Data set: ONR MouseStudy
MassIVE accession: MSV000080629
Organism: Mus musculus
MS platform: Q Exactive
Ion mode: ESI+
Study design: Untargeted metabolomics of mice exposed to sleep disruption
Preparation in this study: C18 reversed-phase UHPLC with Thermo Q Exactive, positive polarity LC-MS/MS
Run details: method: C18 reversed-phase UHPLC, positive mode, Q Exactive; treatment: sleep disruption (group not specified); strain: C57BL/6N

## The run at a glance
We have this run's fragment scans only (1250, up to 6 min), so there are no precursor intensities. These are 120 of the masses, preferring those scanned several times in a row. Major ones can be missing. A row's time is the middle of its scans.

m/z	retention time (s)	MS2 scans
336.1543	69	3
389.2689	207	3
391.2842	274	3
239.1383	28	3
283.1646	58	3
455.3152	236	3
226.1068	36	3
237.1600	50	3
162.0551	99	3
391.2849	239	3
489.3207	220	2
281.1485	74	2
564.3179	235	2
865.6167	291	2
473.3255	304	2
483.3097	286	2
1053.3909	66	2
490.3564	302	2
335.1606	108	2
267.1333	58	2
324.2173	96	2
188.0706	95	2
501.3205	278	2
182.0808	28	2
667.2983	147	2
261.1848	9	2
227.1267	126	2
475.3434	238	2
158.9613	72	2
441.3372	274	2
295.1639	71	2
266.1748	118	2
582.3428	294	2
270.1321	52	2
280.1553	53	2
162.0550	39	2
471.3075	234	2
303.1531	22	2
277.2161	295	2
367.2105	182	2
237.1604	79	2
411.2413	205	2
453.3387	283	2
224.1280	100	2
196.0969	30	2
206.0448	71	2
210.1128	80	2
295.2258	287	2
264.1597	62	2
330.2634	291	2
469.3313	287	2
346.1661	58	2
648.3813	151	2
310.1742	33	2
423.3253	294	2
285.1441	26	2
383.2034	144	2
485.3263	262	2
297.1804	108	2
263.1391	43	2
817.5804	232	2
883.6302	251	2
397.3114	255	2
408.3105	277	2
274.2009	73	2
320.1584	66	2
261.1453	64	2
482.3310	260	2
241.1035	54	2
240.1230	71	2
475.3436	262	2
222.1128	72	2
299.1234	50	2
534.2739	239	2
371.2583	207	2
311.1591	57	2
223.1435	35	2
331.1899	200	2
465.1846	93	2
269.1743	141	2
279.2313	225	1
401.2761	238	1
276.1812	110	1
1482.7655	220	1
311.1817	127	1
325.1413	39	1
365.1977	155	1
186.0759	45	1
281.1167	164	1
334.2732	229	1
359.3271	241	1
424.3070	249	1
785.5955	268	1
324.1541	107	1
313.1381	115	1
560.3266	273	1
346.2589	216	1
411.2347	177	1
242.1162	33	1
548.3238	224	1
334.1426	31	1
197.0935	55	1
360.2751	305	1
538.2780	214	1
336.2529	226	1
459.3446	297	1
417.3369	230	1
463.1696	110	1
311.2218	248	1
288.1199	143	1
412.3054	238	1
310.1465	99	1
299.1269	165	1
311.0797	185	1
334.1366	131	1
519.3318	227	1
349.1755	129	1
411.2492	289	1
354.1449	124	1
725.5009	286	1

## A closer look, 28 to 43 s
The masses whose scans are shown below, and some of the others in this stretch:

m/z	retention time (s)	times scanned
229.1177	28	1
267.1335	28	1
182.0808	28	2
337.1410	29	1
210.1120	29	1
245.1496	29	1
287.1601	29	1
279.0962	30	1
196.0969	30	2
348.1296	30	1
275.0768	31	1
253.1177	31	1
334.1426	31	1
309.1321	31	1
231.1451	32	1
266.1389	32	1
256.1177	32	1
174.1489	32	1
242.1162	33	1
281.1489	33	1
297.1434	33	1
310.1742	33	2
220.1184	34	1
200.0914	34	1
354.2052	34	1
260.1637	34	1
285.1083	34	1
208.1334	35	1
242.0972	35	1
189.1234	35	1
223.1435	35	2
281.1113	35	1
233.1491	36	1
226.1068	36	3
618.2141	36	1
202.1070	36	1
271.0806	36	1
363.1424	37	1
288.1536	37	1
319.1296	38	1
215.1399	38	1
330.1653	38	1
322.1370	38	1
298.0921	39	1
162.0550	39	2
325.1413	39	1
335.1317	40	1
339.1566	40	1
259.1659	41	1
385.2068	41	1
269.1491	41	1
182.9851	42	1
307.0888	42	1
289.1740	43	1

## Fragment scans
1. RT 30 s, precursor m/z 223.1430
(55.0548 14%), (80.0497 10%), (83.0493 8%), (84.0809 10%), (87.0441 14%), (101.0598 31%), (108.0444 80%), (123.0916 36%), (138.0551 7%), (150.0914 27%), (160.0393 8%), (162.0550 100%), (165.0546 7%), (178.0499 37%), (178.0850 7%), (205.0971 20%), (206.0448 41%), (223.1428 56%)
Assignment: Ion formula probably C12H19N2O2+. This scan alone may not settle the call.
Peaks:
- m/z 223.1428 C12H19N2O2+ precursor
- m/z 150.0914 C9H12NO+ (loss of C3H7NO)
- m/z 138.0551 C7H8NO2+ (loss of C5H11N)
- m/z 123.0916 C7H11N2+ (loss of C5H8O2)
- m/z 108.0444 C6H6NO+ (loss of C6H13NO)
- m/z 101.0598 C5H9O2+ (loss of C7H10N2)
- m/z 87.0441 C4H7O2+ (loss of C8H12N2)
- m/z 84.0809 C5H10N+ (loss of C7H9NO2)
- m/z 83.0493 C5H7O+ (loss of C7H12N2O)
- m/z 80.0497 C5H6N+ (loss of C7H13NO2)
- m/z 55.0548 C4H7+ (loss of C8H12N2O2)

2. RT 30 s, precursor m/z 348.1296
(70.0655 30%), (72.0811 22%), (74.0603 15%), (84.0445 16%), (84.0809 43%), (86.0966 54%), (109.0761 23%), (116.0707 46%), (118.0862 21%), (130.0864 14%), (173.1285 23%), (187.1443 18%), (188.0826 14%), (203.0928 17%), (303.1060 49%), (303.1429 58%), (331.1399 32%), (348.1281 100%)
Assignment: Ion formula probably C14H22NO9+. This scan alone may not settle the call.
Peaks:
- m/z 348.1281 C14H22NO9+ precursor
- m/z 303.1060 C13H19O8+ (loss of CH3NO)
- m/z 203.0928 C9H15O5+ (loss of C5H7NO4)
- m/z 188.0826 C12H12O2+•

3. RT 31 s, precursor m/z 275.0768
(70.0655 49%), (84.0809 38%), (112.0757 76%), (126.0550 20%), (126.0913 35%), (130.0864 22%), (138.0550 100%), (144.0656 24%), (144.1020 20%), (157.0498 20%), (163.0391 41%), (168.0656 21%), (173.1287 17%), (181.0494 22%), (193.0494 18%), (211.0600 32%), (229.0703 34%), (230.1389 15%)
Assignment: Ion formula probably C10H12N4NaO4+. This scan alone may not settle the call.
Chance of each structure for C10H12N4O4 [M+Na]+:
- Deoxyinosine, O=c1[nH]cnc2c1ncn2C1CC(O)C(CO)O1: 0.18
- other: 0.82
Peaks:
- m/z 229.0703 C9H10N4NaO2+ (loss of CH2O2)
- m/z 211.0600 C9H8N4NaO+ (loss of CH2O2 + H2O)
- m/z 168.0656 C8H10NO3+ (loss of C2H2N3NaO)
- m/z 157.0498 C7H9O4+ (loss of C3H3N4Na)
- m/z 144.0656 C6H10NO3+ (loss of C4H2N3NaO)
- m/z 138.0550 C7H8NO2+ (loss of C3H4N3NaO2)
- m/z 126.0913 C7H12NO+ (loss of C3N3NaO3)
- m/z 126.0550 C6H8NO2+ (loss of C4H4N3NaO2)
- m/z 112.0757 C6H10NO+ (loss of C4H2N3NaO3)
- m/z 84.0809 C5H10N+ (loss of C5H2N3NaO4)
- m/z 70.0655 C4H8N+

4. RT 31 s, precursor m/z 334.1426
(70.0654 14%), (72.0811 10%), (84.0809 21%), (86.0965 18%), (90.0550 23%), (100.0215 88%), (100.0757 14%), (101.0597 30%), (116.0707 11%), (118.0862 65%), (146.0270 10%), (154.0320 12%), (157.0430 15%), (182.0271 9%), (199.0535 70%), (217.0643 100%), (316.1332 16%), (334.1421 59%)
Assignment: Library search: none. Formula candidates: C13H24N3O5S+ 0.47. Mass differences fit H2O to 316.1332. Low-mass fragments fit 118.0862 C5H12NO2+, 116.0707 C5H10NO2+, 90.0550 C3H8NO2+, 86.0965 C5H12N+, 84.0809 C5H10N+, 72.0811 C4H10N+, 70.0654 C4H8N+. Often a marker: 86.0965 (leucine or isoleucine immonium), 84.0809 (lysine or pipecolate immonium); isomers are possible.

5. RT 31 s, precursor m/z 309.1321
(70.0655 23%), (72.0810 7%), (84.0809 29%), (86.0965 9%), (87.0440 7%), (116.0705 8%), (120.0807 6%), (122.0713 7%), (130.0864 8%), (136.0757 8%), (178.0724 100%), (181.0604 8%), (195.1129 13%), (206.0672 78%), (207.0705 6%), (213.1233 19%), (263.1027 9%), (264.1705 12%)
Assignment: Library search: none. No confident formula. Low-mass fragments fit 120.0807 C8H10N+, 116.0705 C5H10NO2+, 87.0440 C4H7O2+, 86.0965 C5H12N+, 84.0809 C5H10N+, 72.0810 C4H10N+, 70.0655 C4H8N+. Often a marker: 84.0809 (lysine or pipecolate immonium), 70.0655 (proline immonium); isomers are possible.

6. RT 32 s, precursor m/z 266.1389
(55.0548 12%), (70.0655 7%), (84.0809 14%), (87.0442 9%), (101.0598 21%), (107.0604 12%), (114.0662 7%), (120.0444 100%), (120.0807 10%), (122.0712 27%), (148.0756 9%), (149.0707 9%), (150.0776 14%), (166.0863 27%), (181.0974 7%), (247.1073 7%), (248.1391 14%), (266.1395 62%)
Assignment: Ion formula probably C14H20NO4+. This spectrum alone may not be enough to confirm it.
Peaks:
- m/z 266.1395 C14H20NO4+ precursor
- m/z 166.0863 C9H12NO2+ (loss of C5H8O2)
- m/z 148.0756 C9H10NO+ (loss of C5H10O3)
- m/z 120.0807 C8H10N+ (loss of C6H10O4)
- m/z 120.0444 C7H6NO+ (loss of C7H14O3)
- m/z 101.0598 C5H9O2+ (loss of C9H11NO2)
- m/z 87.0442 C4H7O2+ (loss of C10H13NO2)
- m/z 84.0809 C5H10N+ (loss of C9H10O4)
- m/z 70.0655 C4H8N+ (loss of C10H12O4)
- m/z 55.0548 C4H7+

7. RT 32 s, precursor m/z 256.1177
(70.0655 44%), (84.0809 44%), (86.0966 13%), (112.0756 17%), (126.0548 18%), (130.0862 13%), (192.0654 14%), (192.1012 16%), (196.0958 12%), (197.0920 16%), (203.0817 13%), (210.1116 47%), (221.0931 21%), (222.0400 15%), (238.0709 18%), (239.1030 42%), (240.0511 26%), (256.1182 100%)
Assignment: Ion formula probably C12H18NO5+. This scan alone may not settle the call.
Peaks:
- m/z 256.1182 C12H18NO5+ precursor
- m/z 210.1116 C11H16NO3+ (loss of CH2O2)
- m/z 196.0958 C10H14NO3+ (loss of C2H4O2)
- m/z 192.1012 C11H14NO2+ (loss of CH2O2 + H2O)
- m/z 192.0654 C10H10NO3+
- m/z 130.0862 C6H12NO2+ (loss of C6H6O3)
- m/z 126.0548 C6H8NO2+ (loss of C6H10O3)
- m/z 112.0756 C6H10NO+ (loss of C6H8O4)
- m/z 86.0966 C5H12N+ (loss of C7H6O5)
- m/z 84.0809 C5H10N+ (loss of C7H8O5)
- m/z 70.0655 C4H8N+ (loss of C8H10O5)

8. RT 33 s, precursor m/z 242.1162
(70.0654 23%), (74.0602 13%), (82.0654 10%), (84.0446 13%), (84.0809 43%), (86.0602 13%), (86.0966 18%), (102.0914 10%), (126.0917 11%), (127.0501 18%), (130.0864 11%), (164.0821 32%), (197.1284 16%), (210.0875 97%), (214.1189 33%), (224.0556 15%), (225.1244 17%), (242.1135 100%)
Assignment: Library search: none. No confident formula. Low-mass fragments fit 126.0917 C7H12NO+, 86.0966 C5H12N+, 86.0602 C4H8NO+, 84.0809 C5H10N+, 84.0446 C4H6NO+, 82.0654 C5H8N+, 74.0602 C3H8NO+, 70.0654 C4H8N+. Often a marker: 86.0966 (leucine or isoleucine immonium), 84.0809 (lysine or pipecolate immonium), 70.0654 (proline immonium); isomers are possible.

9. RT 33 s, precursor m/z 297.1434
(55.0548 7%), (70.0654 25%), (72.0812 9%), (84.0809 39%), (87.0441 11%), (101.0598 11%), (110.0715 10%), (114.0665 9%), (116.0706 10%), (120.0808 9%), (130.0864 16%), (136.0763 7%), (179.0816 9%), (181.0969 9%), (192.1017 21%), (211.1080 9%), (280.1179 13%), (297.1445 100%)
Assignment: Ion formula probably C14H21N2O5+.
Peaks:
- m/z 297.1445 C14H21N2O5+ precursor
- m/z 280.1179 C14H18NO5+ (loss of NH3)
- m/z 211.1080 C10H15N2O3+ (loss of C4H6O2)
- m/z 192.1017 C11H14NO2+ (loss of C3H7NO3)
- m/z 181.0969 C9H13N2O2+ (loss of C5H8O3)
- m/z 179.0816 C9H11N2O2+ (loss of C5H10O3)
- m/z 136.0763 C8H10NO+ (loss of C6H11NO4)
- m/z 130.0864 C6H12NO2+ (loss of C8H9NO3)
- m/z 120.0808 C8H10N+ (loss of C6H11NO5)
- m/z 116.0706 C5H10NO2+ (loss of C9H11NO3)
- m/z 101.0598 C5H9O2+ (loss of C9H12N2O3)
- m/z 87.0441 C4H7O2+
- m/z 84.0809 C5H10N+
- m/z 72.0812 C4H10N+
- m/z 70.0654 C4H8N+
- m/z 55.0548 C4H7+

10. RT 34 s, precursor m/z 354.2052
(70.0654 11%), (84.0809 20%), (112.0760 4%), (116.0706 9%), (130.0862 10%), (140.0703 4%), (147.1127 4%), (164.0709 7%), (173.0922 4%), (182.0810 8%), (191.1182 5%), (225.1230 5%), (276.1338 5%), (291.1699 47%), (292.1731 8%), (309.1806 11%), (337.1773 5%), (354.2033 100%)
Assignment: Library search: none. No confident formula. Low-mass fragments fit 147.1127 C6H15N2O2+, 116.0706 C5H10NO2+, 112.0760 C6H10NO+, 84.0809 C5H10N+, 70.0654 C4H8N+. Often a marker: 84.0809 (lysine or pipecolate immonium), 70.0654 (proline immonium); isomers are possible.

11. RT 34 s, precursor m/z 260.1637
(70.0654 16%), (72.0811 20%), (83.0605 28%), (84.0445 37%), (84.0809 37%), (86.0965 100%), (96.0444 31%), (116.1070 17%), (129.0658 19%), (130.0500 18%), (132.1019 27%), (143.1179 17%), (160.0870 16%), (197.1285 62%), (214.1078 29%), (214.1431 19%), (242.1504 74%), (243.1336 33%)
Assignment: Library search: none. No confident formula. Low-mass fragments fit 86.0965 C5H12N+, 84.0809 C5H10N+, 84.0445 C4H6NO+, 83.0605 C4H7N2+, 72.0811 C4H10N+, 70.0654 C4H8N+. Often a marker: 86.0965 (leucine or isoleucine immonium), 84.0809 (lysine or pipecolate immonium), 84.0445 (glutamate or glutamine fragment); isomers are possible.

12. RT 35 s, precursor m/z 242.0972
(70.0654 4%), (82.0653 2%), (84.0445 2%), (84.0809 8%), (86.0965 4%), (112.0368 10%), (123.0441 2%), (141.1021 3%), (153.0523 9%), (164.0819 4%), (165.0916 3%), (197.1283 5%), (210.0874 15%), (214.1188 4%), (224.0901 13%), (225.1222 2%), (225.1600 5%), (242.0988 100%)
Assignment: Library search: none. No confident formula. Low-mass fragments fit 86.0965 C5H12N+, 84.0809 C5H10N+, 84.0445 C4H6NO+, 82.0653 C5H8N+, 70.0654 C4H8N+. Often a marker: 86.0965 (leucine or isoleucine immonium), 84.0809 (lysine or pipecolate immonium), 84.0445 (glutamate or glutamine fragment); isomers are possible.

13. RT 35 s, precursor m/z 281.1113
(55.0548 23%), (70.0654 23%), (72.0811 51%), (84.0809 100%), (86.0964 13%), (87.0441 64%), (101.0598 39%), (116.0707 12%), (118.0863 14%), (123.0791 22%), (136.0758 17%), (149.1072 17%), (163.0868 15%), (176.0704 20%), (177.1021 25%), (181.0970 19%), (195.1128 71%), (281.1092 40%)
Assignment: C13H17N2O5+; most likely C13H16N2O5 as [M+H]+. No structure assigned. This scan alone may not settle the call.
Chance of each structure for C13H16N2O5 [M+H]+:
- H-phe-asp-oh, NC(Cc1ccccc1)C(=O)NC(CC(=O)O)C(=O)O: 0.50
- other: 0.50
Peaks:
- m/z 195.1128 C10H15N2O2+ (loss of C3H2O3)
- m/z 181.0970 C9H13N2O2+ (loss of C4H4O3)
- m/z 177.1021 C10H13N2O+ (loss of C3H4O4)
- m/z 176.0704 C10H10NO2+ (loss of C3H7NO3)
- m/z 163.0868 C9H11N2O+ (loss of C4H6O4)
- m/z 149.1072 C9H13N2+ (loss of C4H4O5)
- m/z 136.0758 C8H10NO+ (loss of C5H7NO4)
- m/z 118.0863 C5H12NO2+ (loss of C8H5NO3)
- m/z 116.0707 C5H10NO2+ (loss of C8H7NO3)
- m/z 101.0598 C5H9O2+ (loss of C8H8N2O3)
- m/z 87.0441 C4H7O2+ (loss of C9H10N2O3)
- m/z 86.0964 C5H12N+ (loss of C8H5NO5)
- m/z 84.0809 C5H10N+ (loss of C8H7NO5)
- m/z 72.0811 C4H10N+
- m/z 70.0654 C4H8N+
- m/z 55.0548 C4H7+

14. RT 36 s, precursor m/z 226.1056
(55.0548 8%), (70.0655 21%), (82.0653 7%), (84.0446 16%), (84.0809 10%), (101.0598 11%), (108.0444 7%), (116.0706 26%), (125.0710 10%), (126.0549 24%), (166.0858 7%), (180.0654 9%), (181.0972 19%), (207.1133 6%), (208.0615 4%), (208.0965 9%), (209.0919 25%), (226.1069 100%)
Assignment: C11H16NO4+; most likely C11H15NO4 as [M+H]+. No structure assigned.
Peaks:
- m/z 226.1069 C11H16NO4+ precursor
- m/z 208.0965 C11H14NO3+ (loss of H2O)
- m/z 180.0654 C9H10NO3+ (loss of C2H6O)
- m/z 166.0858 C9H12NO2+ (loss of C2H4O2)
- m/z 126.0549 C6H8NO2+ (loss of C5H8O2)
- m/z 116.0706 C5H10NO2+ (loss of C6H6O2)
- m/z 108.0444 C6H6NO+ (loss of C5H10O3)
- m/z 101.0598 C5H9O2+ (loss of C6H7NO2)
- m/z 84.0809 C5H10N+ (loss of C6H6O4)
- m/z 84.0446 C4H6NO+ (loss of C7H10O3)
- m/z 82.0653 C5H8N+ (loss of C6H8O4)
- m/z 70.0655 C4H8N+ (loss of C7H8O4)
- m/z 55.0548 C4H7+ (loss of C7H9NO4)

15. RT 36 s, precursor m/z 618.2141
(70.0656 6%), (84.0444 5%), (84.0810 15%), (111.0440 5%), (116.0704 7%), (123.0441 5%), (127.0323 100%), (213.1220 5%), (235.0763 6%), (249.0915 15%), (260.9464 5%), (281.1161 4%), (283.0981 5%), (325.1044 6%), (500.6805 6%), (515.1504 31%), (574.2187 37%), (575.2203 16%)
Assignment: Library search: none. No confident formula. Low-mass fragments fit 116.0704 C5H10NO2+, 84.0810 C5H10N+, 70.0656 C4H8N+. Often a marker: 84.0810 (lysine or pipecolate immonium); isomers are possible.

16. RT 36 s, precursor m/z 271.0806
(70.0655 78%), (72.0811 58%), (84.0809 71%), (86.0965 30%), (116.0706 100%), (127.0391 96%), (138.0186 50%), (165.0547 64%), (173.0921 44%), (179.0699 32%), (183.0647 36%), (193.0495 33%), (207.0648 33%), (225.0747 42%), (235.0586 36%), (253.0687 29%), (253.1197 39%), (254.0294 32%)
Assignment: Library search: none. No confident formula. Mass differences fit 2 H2O to 235.0586, CH2O2 to 225.0747, CH2O2 + H2O to 207.0648. Low-mass fragments fit 116.0706 C5H10NO2+, 84.0809 C5H10N+, 70.0655 C4H8N+. Often a marker: 84.0809 (lysine or pipecolate immonium), 70.0655 (proline immonium); isomers are possible.

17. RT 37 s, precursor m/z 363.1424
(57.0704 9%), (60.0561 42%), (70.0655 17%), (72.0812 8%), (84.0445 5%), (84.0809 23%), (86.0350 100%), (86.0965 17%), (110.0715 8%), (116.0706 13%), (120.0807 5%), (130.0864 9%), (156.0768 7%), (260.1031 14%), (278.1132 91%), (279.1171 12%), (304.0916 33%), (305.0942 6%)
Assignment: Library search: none. No confident formula. Low-mass fragments fit 116.0706 C5H10NO2+, 86.0965 C5H12N+, 84.0809 C5H10N+, 72.0812 C4H10N+, 70.0655 C4H8N+, 57.0704 C4H9+. Often a marker: 86.0965 (leucine or isoleucine immonium), 84.0809 (lysine or pipecolate immonium), 70.0655 (proline immonium); isomers are possible.

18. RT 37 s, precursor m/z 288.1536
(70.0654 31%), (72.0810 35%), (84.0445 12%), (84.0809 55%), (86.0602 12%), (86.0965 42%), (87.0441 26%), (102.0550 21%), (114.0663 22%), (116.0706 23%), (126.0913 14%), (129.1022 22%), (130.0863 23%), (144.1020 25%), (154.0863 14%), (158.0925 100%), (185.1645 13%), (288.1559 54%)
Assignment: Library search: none. Formula candidates: C12H22N3O5+ 0.62. The first would be C12H21N3O5 as [M+H]+. Assuming C12H22N3O5+: peaks explained: 185.1645 C10H21N2O+, 158.0925 C6H12N3O2+, 154.0863 C8H12NO2+, 144.1020 C7H14NO2+, 130.0863 C6H12NO2+, 129.1022 C6H13N2O+, 126.0913 C7H12NO+, 116.0706 C5H10NO2+, 114.0663 C4H8N3O+, 102.0550 C4H8NO2+, 87.0441 C4H7O2+, 86.0965 C5H12N+, 86.0602 C4H8NO+, 84.0809 C5H10N+, 84.0445 C4H6NO+, 72.0810 C4H10N+, 70.0654 C4H8N+.

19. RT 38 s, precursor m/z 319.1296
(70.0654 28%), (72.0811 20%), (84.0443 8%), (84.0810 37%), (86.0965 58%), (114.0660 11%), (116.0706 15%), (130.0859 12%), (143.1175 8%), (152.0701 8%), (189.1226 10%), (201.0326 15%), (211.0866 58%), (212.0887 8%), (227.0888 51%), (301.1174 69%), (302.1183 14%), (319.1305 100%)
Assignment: C16H19N2O5+; most likely C16H18N2O5 as [M+H]+. No structure assigned.
Chance of each structure for C16H18N2O5 [M+H]+:
- 1-(9H-pyrido[3,4-b]indol-1-yl)pentane-1,2,3,4,5-pentol, OCC(O)C(O)C(O)C(O)c1nccc2c1[nH]c1ccccc12 (in silico): 0.11
- OCc1cc2c([nH]c3ccccc32)c(C(O)C(O)C(O)CO)n1: 0.06
- 1-(1H-perimidin-2-yl)pentane-1,2,3,4,5-pentol, OCC(O)C(O)C(O)C(O)C1=Nc2cccc3cccc(c23)N1: 0.04
- other: 0.79
Peaks:
- m/z 319.1305 C16H19N2O5+ precursor
- m/z 301.1174 C16H17N2O4+ (loss of H2O)
- m/z 211.0866 C13H11N2O+ (loss of C3H8O4)
- m/z 152.0701 C8H10NO2+ (loss of C8H9NO3)
- m/z 130.0859 C6H12NO2+ (loss of C10H7NO3)
- m/z 116.0706 C5H10NO2+
- m/z 86.0965 C5H12N+
- m/z 84.0810 C5H10N+
- m/z 84.0443 C4H6NO+
- m/z 72.0811 C4H10N+
- m/z 70.0654 C4H8N+

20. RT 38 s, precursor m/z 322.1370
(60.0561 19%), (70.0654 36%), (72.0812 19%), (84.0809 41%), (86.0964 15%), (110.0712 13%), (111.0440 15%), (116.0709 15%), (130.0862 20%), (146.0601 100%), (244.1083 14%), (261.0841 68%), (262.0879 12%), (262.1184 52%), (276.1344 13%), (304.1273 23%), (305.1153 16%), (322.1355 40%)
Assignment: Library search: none. Formula candidates: C13H21N3NaO5+ 0.11. Mass differences fit H2O to 304.1273. Low-mass fragments fit 116.0709 C5H10NO2+, 86.0964 C5H12N+, 84.0809 C5H10N+, 72.0812 C4H10N+, 70.0654 C4H8N+. Often a marker: 86.0964 (leucine or isoleucine immonium), 84.0809 (lysine or pipecolate immonium), 70.0654 (proline immonium); isomers are possible.

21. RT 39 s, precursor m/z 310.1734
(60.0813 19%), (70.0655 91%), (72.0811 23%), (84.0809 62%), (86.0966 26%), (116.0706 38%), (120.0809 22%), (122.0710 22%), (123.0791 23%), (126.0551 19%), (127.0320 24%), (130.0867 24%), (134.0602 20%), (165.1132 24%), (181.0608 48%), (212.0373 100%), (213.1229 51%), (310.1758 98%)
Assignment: C13H25N3NaO4+; most likely C13H25N3O4 as [M+Na]+. No structure assigned. This ion alone may not settle the call.
Peaks:
- m/z 310.1758 C13H25N3NaO4+ precursor
- m/z 213.1229 C10H17N2O3+ (loss of C3H8NNaO)
- m/z 165.1132 C7H17O4+ (loss of C6H8N3Na)
- m/z 134.0602 C8H8NO+
- m/z 130.0867 C6H12NO2+ (loss of C7H13N2NaO2)
- m/z 126.0551 C6H8NO2+ (loss of C7H17N2NaO2)
- m/z 122.0710 C6H8N3+
- m/z 120.0809 C8H10N+
- m/z 116.0706 C5H10NO2+ (loss of C8H15N2NaO2)
- m/z 86.0966 C5H12N+
- m/z 84.0809 C5H10N+
- m/z 72.0811 C4H10N+
- m/z 70.0655 C4H8N+
- m/z 60.0813 C3H10N+

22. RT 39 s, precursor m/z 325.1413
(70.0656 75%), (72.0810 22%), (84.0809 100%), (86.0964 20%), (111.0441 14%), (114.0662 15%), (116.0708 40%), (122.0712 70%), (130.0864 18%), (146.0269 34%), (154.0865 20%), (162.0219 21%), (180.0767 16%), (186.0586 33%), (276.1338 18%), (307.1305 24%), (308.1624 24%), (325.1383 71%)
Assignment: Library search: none. No confident formula. Mass differences fit H2O to 307.1305. Low-mass fragments fit 116.0708 C5H10NO2+, 86.0964 C5H12N+, 84.0809 C5H10N+, 72.0810 C4H10N+, 70.0656 C4H8N+. Often a marker: 86.0964 (leucine or isoleucine immonium), 84.0809 (lysine or pipecolate immonium), 70.0656 (proline immonium); isomers are possible.

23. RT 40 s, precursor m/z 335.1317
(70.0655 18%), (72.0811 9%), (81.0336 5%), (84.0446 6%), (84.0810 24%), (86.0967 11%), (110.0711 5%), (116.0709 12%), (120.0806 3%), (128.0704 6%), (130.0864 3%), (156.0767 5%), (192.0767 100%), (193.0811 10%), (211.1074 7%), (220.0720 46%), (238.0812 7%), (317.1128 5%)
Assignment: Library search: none. No confident formula. Low-mass fragments fit 116.0709 C5H10NO2+, 86.0967 C5H12N+, 84.0810 C5H10N+, 84.0446 C4H6NO+, 72.0811 C4H10N+, 70.0655 C4H8N+. Often a marker: 84.0810 (lysine or pipecolate immonium), 70.0655 (proline immonium); isomers are possible.

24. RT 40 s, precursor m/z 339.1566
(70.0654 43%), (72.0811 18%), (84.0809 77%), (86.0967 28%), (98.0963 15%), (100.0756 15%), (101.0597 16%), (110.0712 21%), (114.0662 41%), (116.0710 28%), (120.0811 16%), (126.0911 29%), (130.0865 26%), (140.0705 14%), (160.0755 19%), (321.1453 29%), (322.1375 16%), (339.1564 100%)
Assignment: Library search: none. No confident formula. Mass differences fit H2O to 321.1453. Low-mass fragments fit 120.0811 C8H10N+, 116.0710 C5H10NO2+, 98.0963 C6H12N+, 86.0967 C5H12N+, 84.0809 C5H10N+, 72.0811 C4H10N+, 70.0654 C4H8N+. Often a marker: 120.0811 (phenylalanine immonium), 86.0967 (leucine or isoleucine immonium), 84.0809 (lysine or pipecolate immonium); isomers are possible.

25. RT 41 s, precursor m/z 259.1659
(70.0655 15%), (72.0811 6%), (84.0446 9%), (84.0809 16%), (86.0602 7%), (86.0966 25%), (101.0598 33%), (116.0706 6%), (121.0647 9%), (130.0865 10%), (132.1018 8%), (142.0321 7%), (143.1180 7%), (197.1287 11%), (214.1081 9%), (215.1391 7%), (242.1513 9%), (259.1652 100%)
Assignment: Ion formula C12H23N2O4+; adduct and structure open. Class: Carboxylic acids and derivatives. This scan alone may not settle the call.
Peaks:
- m/z 259.1652 C12H23N2O4+ precursor
- m/z 215.1391 C10H19N2O3+ (loss of C2H4O)
- m/z 214.1081 C10H16NO4+ (loss of C2H7N)
- m/z 197.1287 C10H17N2O2+ (loss of C2H6O2)
- m/z 143.1180 C7H15N2O+ (loss of C5H8O3)
- m/z 132.1018 C6H14NO2+ (loss of C6H9NO2)
- m/z 130.0865 C6H12NO2+ (loss of C6H11NO2)
- m/z 121.0647 C8H9O+
- m/z 116.0706 C5H10NO2+ (loss of C7H13NO2)
- m/z 101.0598 C5H9O2+ (loss of C7H14N2O2)
- m/z 86.0966 C5H12N+ (loss of C7H11NO4)
- m/z 86.0602 C4H8NO+ (loss of C8H15NO3)
- m/z 84.0809 C5H10N+ (loss of C7H13NO4)
- m/z 84.0446 C4H6NO+ (loss of C8H17NO3)
- m/z 72.0811 C4H10N+ (loss of C8H13NO4)
- m/z 70.0655 C4H8N+ (loss of C8H15NO4)

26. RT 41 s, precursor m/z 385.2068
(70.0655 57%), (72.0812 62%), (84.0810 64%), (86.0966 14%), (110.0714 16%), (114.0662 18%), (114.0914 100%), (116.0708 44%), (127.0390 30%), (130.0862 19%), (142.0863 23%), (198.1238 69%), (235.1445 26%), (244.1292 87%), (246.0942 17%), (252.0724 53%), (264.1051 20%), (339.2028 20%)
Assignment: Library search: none. Formula candidates: C17H29N4O6+ 0.10. Mass differences fit CH2O2 to 339.2028. Low-mass fragments fit 116.0708 C5H10NO2+, 86.0966 C5H12N+, 84.0810 C5H10N+, 72.0812 C4H10N+, 70.0655 C4H8N+. Often a marker: 84.0810 (lysine or pipecolate immonium), 70.0655 (proline immonium); isomers are possible.

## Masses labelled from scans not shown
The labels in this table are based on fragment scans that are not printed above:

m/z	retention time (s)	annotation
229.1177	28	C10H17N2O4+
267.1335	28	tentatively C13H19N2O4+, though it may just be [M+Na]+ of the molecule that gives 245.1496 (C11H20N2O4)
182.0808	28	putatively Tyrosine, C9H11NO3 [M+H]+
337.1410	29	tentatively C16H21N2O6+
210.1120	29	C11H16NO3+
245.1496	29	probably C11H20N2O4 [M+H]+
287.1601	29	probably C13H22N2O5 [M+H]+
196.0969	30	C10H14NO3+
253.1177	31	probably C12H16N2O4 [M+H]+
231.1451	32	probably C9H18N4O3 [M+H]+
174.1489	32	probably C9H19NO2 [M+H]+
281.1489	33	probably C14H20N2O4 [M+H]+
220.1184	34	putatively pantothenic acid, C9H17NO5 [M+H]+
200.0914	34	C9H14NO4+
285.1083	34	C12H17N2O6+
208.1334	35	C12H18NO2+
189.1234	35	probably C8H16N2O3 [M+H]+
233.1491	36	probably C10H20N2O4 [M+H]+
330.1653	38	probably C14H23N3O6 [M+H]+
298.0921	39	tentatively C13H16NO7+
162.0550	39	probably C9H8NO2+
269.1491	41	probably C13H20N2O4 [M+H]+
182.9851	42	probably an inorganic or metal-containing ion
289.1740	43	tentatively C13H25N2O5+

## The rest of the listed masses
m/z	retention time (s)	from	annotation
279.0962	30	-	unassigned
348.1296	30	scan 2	tentatively C14H22NO9+
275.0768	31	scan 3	tentatively C10H12N4NaO4+
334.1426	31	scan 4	unassigned
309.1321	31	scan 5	unassigned
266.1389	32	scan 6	tentatively C14H20NO4+
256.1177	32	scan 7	tentatively C12H18NO5+
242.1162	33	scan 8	unassigned
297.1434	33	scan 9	tentatively C14H21N2O5+
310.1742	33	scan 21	probably C13H25N3O4 [M+Na]+
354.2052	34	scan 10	unassigned
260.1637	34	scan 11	unassigned
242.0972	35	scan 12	unassigned
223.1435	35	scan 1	tentatively C12H19N2O2+
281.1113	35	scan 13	probably C13H16N2O5 [M+H]+
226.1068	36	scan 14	probably C11H15NO4 [M+H]+
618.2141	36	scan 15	unassigned
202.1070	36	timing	probably [M+H-H2O]+ of the molecule that gives 220.1184 (putatively pantothenic acid)
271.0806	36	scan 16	unassigned
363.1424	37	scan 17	unassigned
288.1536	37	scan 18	unassigned
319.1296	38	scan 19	probably C16H18N2O5 [M+H]+
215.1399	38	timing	probably [M+H-H2O]+ of the molecule that gives 233.1491 (C10H20N2O4)
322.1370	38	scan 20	unassigned
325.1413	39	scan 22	unassigned
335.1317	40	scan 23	unassigned
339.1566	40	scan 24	unassigned
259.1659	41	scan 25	probably C12H23N2O4+
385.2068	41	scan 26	unassigned
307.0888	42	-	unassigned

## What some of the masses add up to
- At 34 s, 2 masses probably come from one molecule, putatively pantothenic acid (C9H17NO5): 220.1184 [M+H]+ and 202.1070 [M+H-H2O]+.
- At 36 s, 2 masses probably come from one molecule, C10H20N2O4: 233.1491 [M+H]+ and 215.1399 [M+H-H2O]+.